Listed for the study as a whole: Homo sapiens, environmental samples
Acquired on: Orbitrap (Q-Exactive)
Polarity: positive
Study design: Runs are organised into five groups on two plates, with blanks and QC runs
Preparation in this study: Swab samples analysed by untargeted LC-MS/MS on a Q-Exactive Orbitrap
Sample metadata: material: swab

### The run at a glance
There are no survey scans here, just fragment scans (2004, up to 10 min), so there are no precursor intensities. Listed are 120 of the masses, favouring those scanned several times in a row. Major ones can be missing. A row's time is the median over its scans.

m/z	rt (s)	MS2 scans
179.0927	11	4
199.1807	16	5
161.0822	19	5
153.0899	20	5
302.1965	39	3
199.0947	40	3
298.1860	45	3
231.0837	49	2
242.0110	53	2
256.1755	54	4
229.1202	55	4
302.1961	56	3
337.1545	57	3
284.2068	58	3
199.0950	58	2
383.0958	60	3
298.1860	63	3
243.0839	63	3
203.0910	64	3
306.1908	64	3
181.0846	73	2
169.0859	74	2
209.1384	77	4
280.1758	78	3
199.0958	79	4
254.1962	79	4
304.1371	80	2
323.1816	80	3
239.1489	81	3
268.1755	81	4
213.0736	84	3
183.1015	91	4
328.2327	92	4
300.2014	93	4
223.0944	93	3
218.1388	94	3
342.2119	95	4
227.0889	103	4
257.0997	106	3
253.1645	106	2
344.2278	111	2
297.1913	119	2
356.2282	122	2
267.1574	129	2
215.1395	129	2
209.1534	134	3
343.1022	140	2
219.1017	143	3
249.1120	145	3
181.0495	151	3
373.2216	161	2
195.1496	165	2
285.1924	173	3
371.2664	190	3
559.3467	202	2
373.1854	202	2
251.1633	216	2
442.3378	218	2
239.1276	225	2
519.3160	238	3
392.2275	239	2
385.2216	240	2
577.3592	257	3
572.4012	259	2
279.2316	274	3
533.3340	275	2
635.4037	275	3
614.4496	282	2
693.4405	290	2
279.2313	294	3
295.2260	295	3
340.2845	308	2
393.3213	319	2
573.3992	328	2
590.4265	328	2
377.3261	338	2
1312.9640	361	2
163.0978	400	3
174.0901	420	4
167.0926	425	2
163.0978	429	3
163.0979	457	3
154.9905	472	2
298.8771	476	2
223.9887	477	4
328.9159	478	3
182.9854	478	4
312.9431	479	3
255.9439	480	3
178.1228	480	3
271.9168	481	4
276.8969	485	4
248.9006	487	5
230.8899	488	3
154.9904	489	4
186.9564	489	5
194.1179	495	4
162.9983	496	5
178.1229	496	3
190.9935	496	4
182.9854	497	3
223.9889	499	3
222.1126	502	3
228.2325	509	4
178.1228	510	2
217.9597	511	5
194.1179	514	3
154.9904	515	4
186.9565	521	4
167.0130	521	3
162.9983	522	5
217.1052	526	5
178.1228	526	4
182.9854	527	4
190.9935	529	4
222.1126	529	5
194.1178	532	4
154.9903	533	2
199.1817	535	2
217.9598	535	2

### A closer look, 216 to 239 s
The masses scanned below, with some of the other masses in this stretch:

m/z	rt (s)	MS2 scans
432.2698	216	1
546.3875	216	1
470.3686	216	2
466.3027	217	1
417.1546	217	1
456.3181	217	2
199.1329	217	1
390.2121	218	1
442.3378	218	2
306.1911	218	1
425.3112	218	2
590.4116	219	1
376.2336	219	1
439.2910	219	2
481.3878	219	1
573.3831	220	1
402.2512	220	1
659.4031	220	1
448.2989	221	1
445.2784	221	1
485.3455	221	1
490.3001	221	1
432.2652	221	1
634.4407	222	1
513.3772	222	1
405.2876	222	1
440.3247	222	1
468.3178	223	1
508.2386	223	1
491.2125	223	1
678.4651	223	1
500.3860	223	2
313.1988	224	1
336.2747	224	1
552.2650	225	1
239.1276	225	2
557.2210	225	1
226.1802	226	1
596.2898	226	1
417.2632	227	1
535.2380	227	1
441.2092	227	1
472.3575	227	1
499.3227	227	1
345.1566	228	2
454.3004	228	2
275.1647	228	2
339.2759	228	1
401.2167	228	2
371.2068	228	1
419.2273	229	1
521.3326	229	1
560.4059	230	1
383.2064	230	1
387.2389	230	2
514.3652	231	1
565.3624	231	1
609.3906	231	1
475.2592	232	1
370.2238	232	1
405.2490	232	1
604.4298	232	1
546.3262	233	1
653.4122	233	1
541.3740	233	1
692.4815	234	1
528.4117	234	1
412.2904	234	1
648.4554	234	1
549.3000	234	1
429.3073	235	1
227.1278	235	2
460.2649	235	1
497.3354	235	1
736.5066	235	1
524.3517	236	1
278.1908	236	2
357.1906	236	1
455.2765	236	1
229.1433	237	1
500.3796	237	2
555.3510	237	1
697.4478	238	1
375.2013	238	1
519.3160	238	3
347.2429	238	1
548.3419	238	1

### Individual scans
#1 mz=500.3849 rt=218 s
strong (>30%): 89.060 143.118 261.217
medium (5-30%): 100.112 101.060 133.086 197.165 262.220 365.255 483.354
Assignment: Small ions: 101.060 C5H9O2+, 100.112 C6H14N+, 89.060 C4H9O2+. Often a marker: 89.060 (polyethylene glycol unit); isomers are possible.

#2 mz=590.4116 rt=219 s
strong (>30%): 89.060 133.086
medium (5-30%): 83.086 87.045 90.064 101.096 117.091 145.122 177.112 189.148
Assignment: Ion formula probably C27H60NO12+. (p = 0.80).
Annotated peaks:
- 83.086: C6H11+
- 87.045: C4H7O2+
- 89.060: C4H9O2+
- 101.096: C6H13O+
- 117.091: C6H13O2+
- 145.122: C8H17O2+
- 189.148: C10H21O3+

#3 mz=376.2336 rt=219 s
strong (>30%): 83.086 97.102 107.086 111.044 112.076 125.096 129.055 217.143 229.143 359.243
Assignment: Small ions: 107.086 C8H11+, 97.102 C7H13+, 83.086 C6H11+.

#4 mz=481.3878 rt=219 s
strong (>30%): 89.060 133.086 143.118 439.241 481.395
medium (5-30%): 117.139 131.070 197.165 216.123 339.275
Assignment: Small ions: 117.139 C6H17N2+, 89.060 C4H9O2+. Often a marker: 89.060 (polyethylene glycol unit); isomers are possible.

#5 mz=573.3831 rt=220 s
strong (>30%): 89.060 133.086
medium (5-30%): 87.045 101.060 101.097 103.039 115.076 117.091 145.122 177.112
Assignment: Ion formula probably C27H57O12+. Another ion of the same compound would help confirm this. (p = 0.78).
Annotated peaks:
- 87.045: C4H7O2+
- 89.060: C4H9O2+
- 101.060: C5H9O2+
- 101.097: C6H13O+
- 103.039: C4H7O3+
- 115.076: C6H11O2+
- 117.091: C6H13O2+
- 145.122: C8H17O2+

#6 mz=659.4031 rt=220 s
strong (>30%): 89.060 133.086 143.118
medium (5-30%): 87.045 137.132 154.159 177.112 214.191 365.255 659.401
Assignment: Small ions: 154.159 C10H20N+, 137.132 C10H17+, 89.060 C4H9O2+, 87.045 C4H7O2+. Often a marker: 89.060 (polyethylene glycol unit); isomers are possible.

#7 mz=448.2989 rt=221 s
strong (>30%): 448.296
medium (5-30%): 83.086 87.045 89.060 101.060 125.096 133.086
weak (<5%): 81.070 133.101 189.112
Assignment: Small ions: 101.060 C5H9O2+, 89.060 C4H9O2+, 87.045 C4H7O2+, 83.086 C6H11+, 81.070 C6H9+. Often a marker: 89.060 (polyethylene glycol unit); isomers are possible.

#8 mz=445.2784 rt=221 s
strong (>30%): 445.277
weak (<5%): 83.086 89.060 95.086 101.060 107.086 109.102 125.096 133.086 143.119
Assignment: Ion formula probably C21H42NaO8+. Another ion of the same compound would help confirm this. (p = 0.56).
Annotated peaks:
- 83.086: C6H11+
- 89.060: C4H9O2+
- 95.086: C7H11+
- 101.060: C5H9O2+
- 107.086: C8H11+
- 109.102: C8H13+
- 125.096: C8H13O+
- 445.277: C21H42NaO8+ precursor

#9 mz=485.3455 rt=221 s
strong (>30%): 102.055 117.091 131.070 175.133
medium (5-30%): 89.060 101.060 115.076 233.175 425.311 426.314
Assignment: Ion formula probably C22H49N2O9+. (p = 0.53).
Annotated peaks:
- 89.060: C4H9O2+
- 101.060: C5H9O2+
- 102.055: C4H8NO2+
- 115.076: C6H11O2+
- 117.091: C6H13O2+
- 131.070: C6H11O3+
- 175.133: C9H19O3+
- 233.175: C12H25O4+
- 425.311: C21H45O8+ (loss of CH4N2O)

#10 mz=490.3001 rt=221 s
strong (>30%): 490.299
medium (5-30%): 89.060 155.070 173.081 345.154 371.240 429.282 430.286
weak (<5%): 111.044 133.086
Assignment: Small ions: 89.060 C4H9O2+. Often a marker: 89.060 (polyethylene glycol unit); isomers are possible.

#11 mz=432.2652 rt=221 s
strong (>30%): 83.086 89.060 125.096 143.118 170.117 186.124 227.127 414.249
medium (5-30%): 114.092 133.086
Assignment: Small ions: 89.060 C4H9O2+, 83.086 C6H11+. Often a marker: 89.060 (polyethylene glycol unit); isomers are possible.

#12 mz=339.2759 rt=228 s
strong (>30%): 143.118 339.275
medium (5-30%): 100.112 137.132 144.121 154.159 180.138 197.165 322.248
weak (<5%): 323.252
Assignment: Likely formula C18H34N4O2 ([M+H]+, ion C18H35N4O2+). (p = 0.82).
Annotated peaks:
- 100.112: C6H14N+
- 137.132: C10H17+
- 143.118: C7H15N2O+
- 154.159: C10H20N+
- 180.138: C11H18NO+
- 197.165: C11H21N2O+
- 322.248: C18H32N3O2+ (loss of NH3)
- 339.275: C18H35N4O2+ precursor
Possible structures for C18H34N4O2 [M+H]+ (probability):
- CC1(C)CC(N=C=O)CC(C)(CNC(=O)NCCCCCCN)C1 (in silico) 0.20
- other 0.80

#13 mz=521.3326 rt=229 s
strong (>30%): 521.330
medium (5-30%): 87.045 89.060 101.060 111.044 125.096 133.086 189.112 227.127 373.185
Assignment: Tentative formulas, best first: C26H49O10+ 0.68. The first would be C26H48O10 as [M+H]+. If C26H49O10+: assigned ions: 227.127 C12H19O4+, 189.112 C9H17O4+, 125.096 C8H13O+, 111.044 C6H7O2+, 101.060 C5H9O2+, 89.060 C4H9O2+, 87.045 C4H7O2+.

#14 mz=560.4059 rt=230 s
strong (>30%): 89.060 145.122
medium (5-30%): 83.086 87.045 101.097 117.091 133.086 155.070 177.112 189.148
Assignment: Small ions: 101.097 C6H13O+, 89.060 C4H9O2+, 87.045 C4H7O2+, 83.086 C6H11+. Often a marker: 89.060 (polyethylene glycol unit); isomers are possible. Tentative formulas, best first: C30H59NO6P+ 0.40.

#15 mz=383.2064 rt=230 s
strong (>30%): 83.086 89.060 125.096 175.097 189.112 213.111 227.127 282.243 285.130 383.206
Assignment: Ion formula probably C20H31O7+. Another ion of the same compound would help confirm this. (p = 0.56).
Annotated peaks:
- 83.086: C6H11+
- 89.060: C4H9O2+
- 125.096: C8H13O+
- 175.097: C8H15O4+
- 189.112: C9H17O4+
- 213.111: C11H17O4+
- 227.127: C12H19O4+
- 383.206: C20H31O7+ precursor

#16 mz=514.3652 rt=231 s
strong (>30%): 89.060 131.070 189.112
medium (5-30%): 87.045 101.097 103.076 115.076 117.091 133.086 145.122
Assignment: Small ions: 103.076 C5H11O2+, 101.097 C6H13O+, 89.060 C4H9O2+, 87.045 C4H7O2+. Often a marker: 89.060 (polyethylene glycol unit); isomers are possible.

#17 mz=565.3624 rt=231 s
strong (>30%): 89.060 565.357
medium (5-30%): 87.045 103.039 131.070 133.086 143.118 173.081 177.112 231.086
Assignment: Small ions: 103.039 C4H7O3+, 89.060 C4H9O2+, 87.045 C4H7O2+. Often a marker: 89.060 (polyethylene glycol unit); isomers are possible. Tentative formulas, best first: C27H54N2O8P+ 0.11.

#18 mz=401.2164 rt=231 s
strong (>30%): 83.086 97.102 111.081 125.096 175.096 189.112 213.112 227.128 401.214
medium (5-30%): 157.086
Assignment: Tentative formulas, best first: C20H33O8+ 0.90. The first would be C20H32O8 as [M+H]+. If C20H33O8+: peaks explained: 227.128 C12H19O4+, 213.112 C11H17O4+, 189.112 C9H17O4+, 175.096 C8H15O4+, 157.086 C8H13O3+, 125.096 C8H13O+, 111.081 C7H11O+, 97.102 C7H13+, 83.086 C6H11+.

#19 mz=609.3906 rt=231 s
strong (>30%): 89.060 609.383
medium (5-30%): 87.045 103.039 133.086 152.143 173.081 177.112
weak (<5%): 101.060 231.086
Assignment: Small ions: 152.143 C10H18N+, 103.039 C4H7O3+, 101.060 C5H9O2+, 89.060 C4H9O2+, 87.045 C4H7O2+. Often a marker: 89.060 (polyethylene glycol unit); isomers are possible.

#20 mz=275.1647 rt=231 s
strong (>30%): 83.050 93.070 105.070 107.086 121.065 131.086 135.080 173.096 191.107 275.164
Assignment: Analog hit: 4-Androsten-11beta-ol-3,17-dione | CC12CC(O)C3C(CCC4=CC(=O)CCC43C)C1CCC2=O | [M+H]+ | delta -28.0313 | -C2H4. That gives C17H22O3 ([M+H]+). The formula is firmer than the structure.
Annotated peaks:
- 83.050: C5H7O+
- 93.070: C7H9+
- 105.070: C8H9+
- 107.086: C8H11+
- 121.065: C8H9O+
- 131.086: C10H11+
- 135.080: C9H11O+
- 173.096: C12H13O+
- 275.164: C17H23O3+ precursor

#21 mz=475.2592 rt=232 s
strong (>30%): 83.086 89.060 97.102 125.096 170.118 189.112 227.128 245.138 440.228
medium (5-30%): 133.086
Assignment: Small ions: 97.102 C7H13+, 89.060 C4H9O2+, 83.086 C6H11+. Often a marker: 89.060 (polyethylene glycol unit); isomers are possible.

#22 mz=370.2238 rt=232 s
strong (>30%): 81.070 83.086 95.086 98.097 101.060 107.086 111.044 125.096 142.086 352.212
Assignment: Tentative formulas, best first: C19H32NO6+ 0.75. If C19H32NO6+: fragment formulas: 352.212 C19H30NO5+, 142.086 C7H12NO2+, 125.096 C8H13O+, 111.044 C6H7O2+, 107.086 C8H11+, 101.060 C5H9O2+, 98.097 C6H12N+, 95.086 C7H11+, 83.086 C6H11+, 81.070 C6H9+.

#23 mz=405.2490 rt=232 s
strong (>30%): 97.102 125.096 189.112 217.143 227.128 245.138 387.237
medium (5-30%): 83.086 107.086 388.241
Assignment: Ion formula probably C20H37O8+.
Annotated peaks:
- 83.086: C6H11+
- 97.102: C7H13+
- 107.086: C8H11+
- 125.096: C8H13O+
- 189.112: C9H17O4+
- 217.143: C11H21O4+
- 227.128: C12H19O4+
- 245.138: C12H21O5+
- 387.237: C20H35O7+ (loss of H2O)

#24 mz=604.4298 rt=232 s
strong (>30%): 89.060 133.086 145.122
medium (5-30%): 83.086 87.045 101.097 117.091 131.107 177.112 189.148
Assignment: Likely formula C28H58O12 ([M+NH4]+, ion C28H62NO12+). This scan alone may not settle the call. (p = 0.83).
Annotated peaks:
- 83.086: C6H11+
- 87.045: C4H7O2+
- 89.060: C4H9O2+
- 101.097: C6H13O+
- 117.091: C6H13O2+
- 131.107: C7H15O2+
- 145.122: C8H17O2+
- 189.148: C10H21O3+

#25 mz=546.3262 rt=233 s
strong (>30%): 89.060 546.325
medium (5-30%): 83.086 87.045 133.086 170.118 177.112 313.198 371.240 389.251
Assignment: Small ions: 89.060 C4H9O2+, 87.045 C4H7O2+, 83.086 C6H11+. Often a marker: 89.060 (polyethylene glycol unit); isomers are possible.

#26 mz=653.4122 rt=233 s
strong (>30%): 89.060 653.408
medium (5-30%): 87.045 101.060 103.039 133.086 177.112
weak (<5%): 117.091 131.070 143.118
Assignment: Small ions: 103.039 C4H7O3+, 89.060 C4H9O2+, 87.045 C4H7O2+. Often a marker: 89.060 (polyethylene glycol unit); isomers are possible. Tentative formulas, best first: C33H57N4O9+ 0.34.

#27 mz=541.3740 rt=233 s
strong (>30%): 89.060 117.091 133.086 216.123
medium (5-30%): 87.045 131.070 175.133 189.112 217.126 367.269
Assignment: Small ions: 89.060 C4H9O2+, 87.045 C4H7O2+. Often a marker: 89.060 (polyethylene glycol unit); isomers are possible.

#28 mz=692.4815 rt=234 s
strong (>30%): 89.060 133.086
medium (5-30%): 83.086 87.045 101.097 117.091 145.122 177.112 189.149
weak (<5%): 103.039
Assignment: Likely formula C32H66O14 ([M+NH4]+, ion C32H70NO14+). (p = 0.76).
Annotated peaks:
- 83.086: C6H11+
- 87.045: C4H7O2+
- 89.060: C4H9O2+
- 101.097: C6H13O+
- 103.039: C4H7O3+
- 117.091: C6H13O2+
- 145.122: C8H17O2+
- 189.149: C10H21O3+

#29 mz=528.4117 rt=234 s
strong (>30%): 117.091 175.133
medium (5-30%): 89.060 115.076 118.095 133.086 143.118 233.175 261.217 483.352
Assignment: Likely formula C26H54O9 ([M+NH4]+, ion C26H58NO9+). This scan alone may not settle the call. (p = 0.76).
Annotated peaks:
- 89.060: C4H9O2+
- 115.076: C6H11O2+
- 117.091: C6H13O2+
- 175.133: C9H19O3+
- 233.175: C12H25O4+
- 483.352: C24H51O9+ (loss of C2H7N)
Possible structures for C26H54O9 [M+NH4]+ (probability):
- CCOCC(C)OCC(C)OCC(C)OCC(C)OCC(C)OCC(C)OCC(C)OCC(C)O 0.17
- CCOC(C)COC(C)COC(C)COC(C)COC(C)COC(C)COC(C)COC(C)CO 0.10
- other 0.73

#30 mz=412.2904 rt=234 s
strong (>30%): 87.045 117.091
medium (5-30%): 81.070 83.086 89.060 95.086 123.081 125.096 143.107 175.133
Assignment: Likely formula C19H38O8 ([M+NH4]+, ion C19H42NO8+). (p = 0.76).
Annotated peaks:
- 81.070: C6H9+
- 83.086: C6H11+
- 87.045: C4H7O2+
- 89.060: C4H9O2+
- 95.086: C7H11+
- 117.091: C6H13O2+
- 123.081: C8H11O+
- 125.096: C8H13O+
- 143.107: C8H15O2+
- 175.133: C9H19O3+

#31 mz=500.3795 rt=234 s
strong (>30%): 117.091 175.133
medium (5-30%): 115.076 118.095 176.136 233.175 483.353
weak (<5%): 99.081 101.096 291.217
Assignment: [M+NH4]+ of C24H50O9, probably PPG (8), CC(O)COC(C)COC(C)COC(C)COC(C)COC(C)COC(C)COC(C)CO. (p = 0.77). Likely class: Organooxygen compounds.
Annotated peaks:
- 99.081: C6H11O+
- 115.076: C6H11O2+
- 117.091: C6H13O2+
- 175.133: C9H19O3+
- 233.175: C12H25O4+
- 483.353: C24H51O9+ (loss of NH3)
Possible structures for C24H50O9 [M+NH4]+ (probability):
- PPG (8), CC(O)COC(C)COC(C)COC(C)COC(C)COC(C)COC(C)COC(C)CO 0.77
- OCCCOCCCOCCCOCCCOCCCOCCCOCCCOCCCO 0.05
- CC(O)COC(C)COC(C)COC(C)COCC(C)OCC(C)OCC(C)OCC(C)O 0.04
- other 0.14

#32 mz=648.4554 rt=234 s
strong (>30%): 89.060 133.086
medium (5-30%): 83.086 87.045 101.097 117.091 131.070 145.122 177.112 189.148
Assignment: Ion formula probably C30H66NO13+. (p = 0.59).
Annotated peaks:
- 83.086: C6H11+
- 87.045: C4H7O2+
- 89.060: C4H9O2+
- 101.097: C6H13O+
- 117.091: C6H13O2+
- 131.070: C6H11O3+
- 145.122: C8H17O2+
- 189.148: C10H21O3+

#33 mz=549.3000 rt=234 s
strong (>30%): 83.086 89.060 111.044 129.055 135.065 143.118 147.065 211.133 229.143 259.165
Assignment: Small ions: 89.060 C4H9O2+, 83.086 C6H11+. Often a marker: 89.060 (polyethylene glycol unit); isomers are possible. Tentative formulas, best first: C29H45N2O6S+ 0.35.

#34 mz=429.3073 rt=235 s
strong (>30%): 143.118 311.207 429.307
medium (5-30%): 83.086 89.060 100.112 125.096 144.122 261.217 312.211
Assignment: Small ions: 100.112 C6H14N+, 89.060 C4H9O2+, 83.086 C6H11+. Tentative formulas, best first: C21H41N4O5+ 0.21.

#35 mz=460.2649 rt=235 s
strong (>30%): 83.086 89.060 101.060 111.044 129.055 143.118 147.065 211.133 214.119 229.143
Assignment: Small ions: 101.060 C5H9O2+, 89.060 C4H9O2+, 83.086 C6H11+. Often a marker: 89.060 (polyethylene glycol unit); isomers are possible. Tentative formulas, best first: C21H38N3O8+ 0.21.

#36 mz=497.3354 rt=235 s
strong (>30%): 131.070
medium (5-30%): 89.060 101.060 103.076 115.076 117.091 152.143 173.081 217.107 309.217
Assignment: Small ions: 152.143 C10H18N+, 101.060 C5H9O2+, 89.060 C4H9O2+. Often a marker: 89.060 (polyethylene glycol unit); isomers are possible. Tentative formulas, best first: C23H50N2O7P+ 0.17.

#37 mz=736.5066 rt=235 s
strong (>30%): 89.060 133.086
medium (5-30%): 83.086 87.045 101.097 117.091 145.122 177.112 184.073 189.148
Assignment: Small ions: 101.097 C6H13O+, 89.060 C4H9O2+, 87.045 C4H7O2+, 83.086 C6H11+. Often a marker: 89.060 (polyethylene glycol unit); isomers are possible.

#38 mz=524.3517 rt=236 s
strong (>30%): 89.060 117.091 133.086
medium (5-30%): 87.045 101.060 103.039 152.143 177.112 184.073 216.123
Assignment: Small ions: 152.143 C10H18N+, 103.039 C4H7O3+, 101.060 C5H9O2+, 89.060 C4H9O2+, 87.045 C4H7O2+. Often a marker: 89.060 (polyethylene glycol unit); isomers are possible.

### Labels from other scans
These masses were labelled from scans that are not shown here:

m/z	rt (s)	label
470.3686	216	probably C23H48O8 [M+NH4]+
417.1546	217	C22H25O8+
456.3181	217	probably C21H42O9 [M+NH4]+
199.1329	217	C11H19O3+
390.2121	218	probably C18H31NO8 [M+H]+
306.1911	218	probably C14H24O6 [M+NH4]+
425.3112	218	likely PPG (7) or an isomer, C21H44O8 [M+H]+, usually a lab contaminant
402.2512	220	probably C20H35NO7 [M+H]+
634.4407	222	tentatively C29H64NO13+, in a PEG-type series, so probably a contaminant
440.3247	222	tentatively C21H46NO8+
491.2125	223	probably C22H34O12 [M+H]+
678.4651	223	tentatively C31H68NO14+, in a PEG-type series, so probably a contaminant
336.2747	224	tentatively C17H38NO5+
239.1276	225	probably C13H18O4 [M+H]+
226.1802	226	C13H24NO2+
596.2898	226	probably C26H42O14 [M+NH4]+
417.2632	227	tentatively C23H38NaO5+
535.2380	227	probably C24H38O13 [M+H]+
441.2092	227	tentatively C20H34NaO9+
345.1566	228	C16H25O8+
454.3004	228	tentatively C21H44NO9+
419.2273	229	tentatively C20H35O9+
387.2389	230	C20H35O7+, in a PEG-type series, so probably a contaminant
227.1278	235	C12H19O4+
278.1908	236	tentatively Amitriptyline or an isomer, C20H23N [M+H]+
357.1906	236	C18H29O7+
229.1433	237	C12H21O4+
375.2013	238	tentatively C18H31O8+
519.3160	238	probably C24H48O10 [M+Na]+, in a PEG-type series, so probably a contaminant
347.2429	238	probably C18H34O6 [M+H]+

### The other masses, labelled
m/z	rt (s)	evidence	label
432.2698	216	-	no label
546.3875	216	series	probably a PEG-type polymer or detergent, one of a series 44.026 Da apart in neutral mass
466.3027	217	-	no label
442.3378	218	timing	probably [M+NH4]+ of the molecule that gives 425.3112 (likely PPG (7) or an isomer), usually a lab contaminant
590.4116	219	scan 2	tentatively C27H60NO12+, in a PEG-type series, so probably a contaminant
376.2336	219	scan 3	no label
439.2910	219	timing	probably [M+H]+ of the molecule that gives 456.3181 (C21H42O9)
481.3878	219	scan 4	no label
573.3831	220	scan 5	tentatively C27H57O12+
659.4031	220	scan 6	no label
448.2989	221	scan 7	no label
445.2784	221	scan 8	tentatively C21H42NaO8+
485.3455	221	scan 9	tentatively C22H49N2O9+
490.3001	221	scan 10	no label
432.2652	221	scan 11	no label
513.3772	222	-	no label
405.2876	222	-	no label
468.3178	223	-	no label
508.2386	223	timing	probably [M+NH4]+ of the molecule that gives 491.2125 (C22H34O12)
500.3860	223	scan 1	no label
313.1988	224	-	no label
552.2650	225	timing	probably [M+NH4]+ of the molecule that gives 535.2380 (C24H38O13)
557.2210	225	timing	probably [M+Na]+ of the molecule that gives 535.2380 (C24H38O13)
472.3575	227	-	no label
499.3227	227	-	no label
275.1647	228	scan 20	probably C17H22O3 [M+H]+
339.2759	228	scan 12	probably C18H34N4O2 [M+H]+
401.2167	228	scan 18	no label
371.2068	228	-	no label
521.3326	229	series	probably a PEG-type polymer or detergent, one of a series 44.026 Da apart in neutral mass
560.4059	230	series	probably a PEG-type polymer or detergent, one of a series 44.026 Da apart in neutral mass
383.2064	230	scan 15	tentatively C20H31O7+
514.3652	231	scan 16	no label
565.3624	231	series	probably a PEG-type polymer or detergent, one of a series 44.026 Da apart in neutral mass
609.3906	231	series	probably a PEG-type polymer or detergent, one of a series 44.026 Da apart in neutral mass
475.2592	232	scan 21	no label
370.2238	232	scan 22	no label
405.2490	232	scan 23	tentatively C20H37O8+
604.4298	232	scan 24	probably C28H58O12 [M+NH4]+, in a PEG-type series, so probably a contaminant
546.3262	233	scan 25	no label
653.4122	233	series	probably a PEG-type polymer or detergent, one of a series 44.026 Da apart in neutral mass
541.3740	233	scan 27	no label
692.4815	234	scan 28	probably C32H66O14 [M+NH4]+, in a PEG-type series, so probably a contaminant
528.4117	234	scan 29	probably C26H54O9 [M+NH4]+
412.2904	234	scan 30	probably C19H38O8 [M+NH4]+
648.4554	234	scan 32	tentatively C30H66NO13+, in a PEG-type series, so probably a contaminant
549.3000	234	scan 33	no label
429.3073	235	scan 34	no label
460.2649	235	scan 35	no label
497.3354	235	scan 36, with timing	probably [M+H]+ of the molecule that gives 519.3160 (C24H48O10), in a PEG-type series, so probably a contaminant
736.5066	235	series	probably a PEG-type polymer or detergent, one of a series 44.026 Da apart in neutral mass
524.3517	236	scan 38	no label
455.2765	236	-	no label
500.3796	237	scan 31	likely PPG (8), C24H50O9 [M+NH4]+, usually a lab contaminant
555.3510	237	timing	probably [M+2Na-H]+ of the molecule that gives 528.4117 (C26H54O9)
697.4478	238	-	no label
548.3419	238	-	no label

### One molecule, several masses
- At 217 s, 2 masses probably come from one molecule, C21H42O9: 456.3181 [M+NH4]+ and 439.2910 [M+H]+.
- At 218 s, 2 masses probably come from one molecule, likely PPG (7) or an isomer (C21H44O8), usually a lab contaminant: 425.3112 [M+H]+ and 442.3378 [M+NH4]+.
- At 223 s, 2 masses probably come from one molecule, C22H34O12: 491.2125 [M+H]+ and 508.2386 [M+NH4]+.
- At 227 s, 3 masses probably come from one molecule, C24H38O13: 535.2380 [M+H]+, 557.2210 [M+Na]+ and 552.2650 [M+NH4]+.
- At 234 s, 2 masses probably come from one molecule, C26H54O9: 528.4117 [M+NH4]+ and 555.3510 [M+2Na-H]+.
- At 238 s, 2 masses probably come from one molecule, C24H48O10, in a PEG-type series, so probably a contaminant: 519.3160 [M+Na]+ and 497.3354 [M+H]+.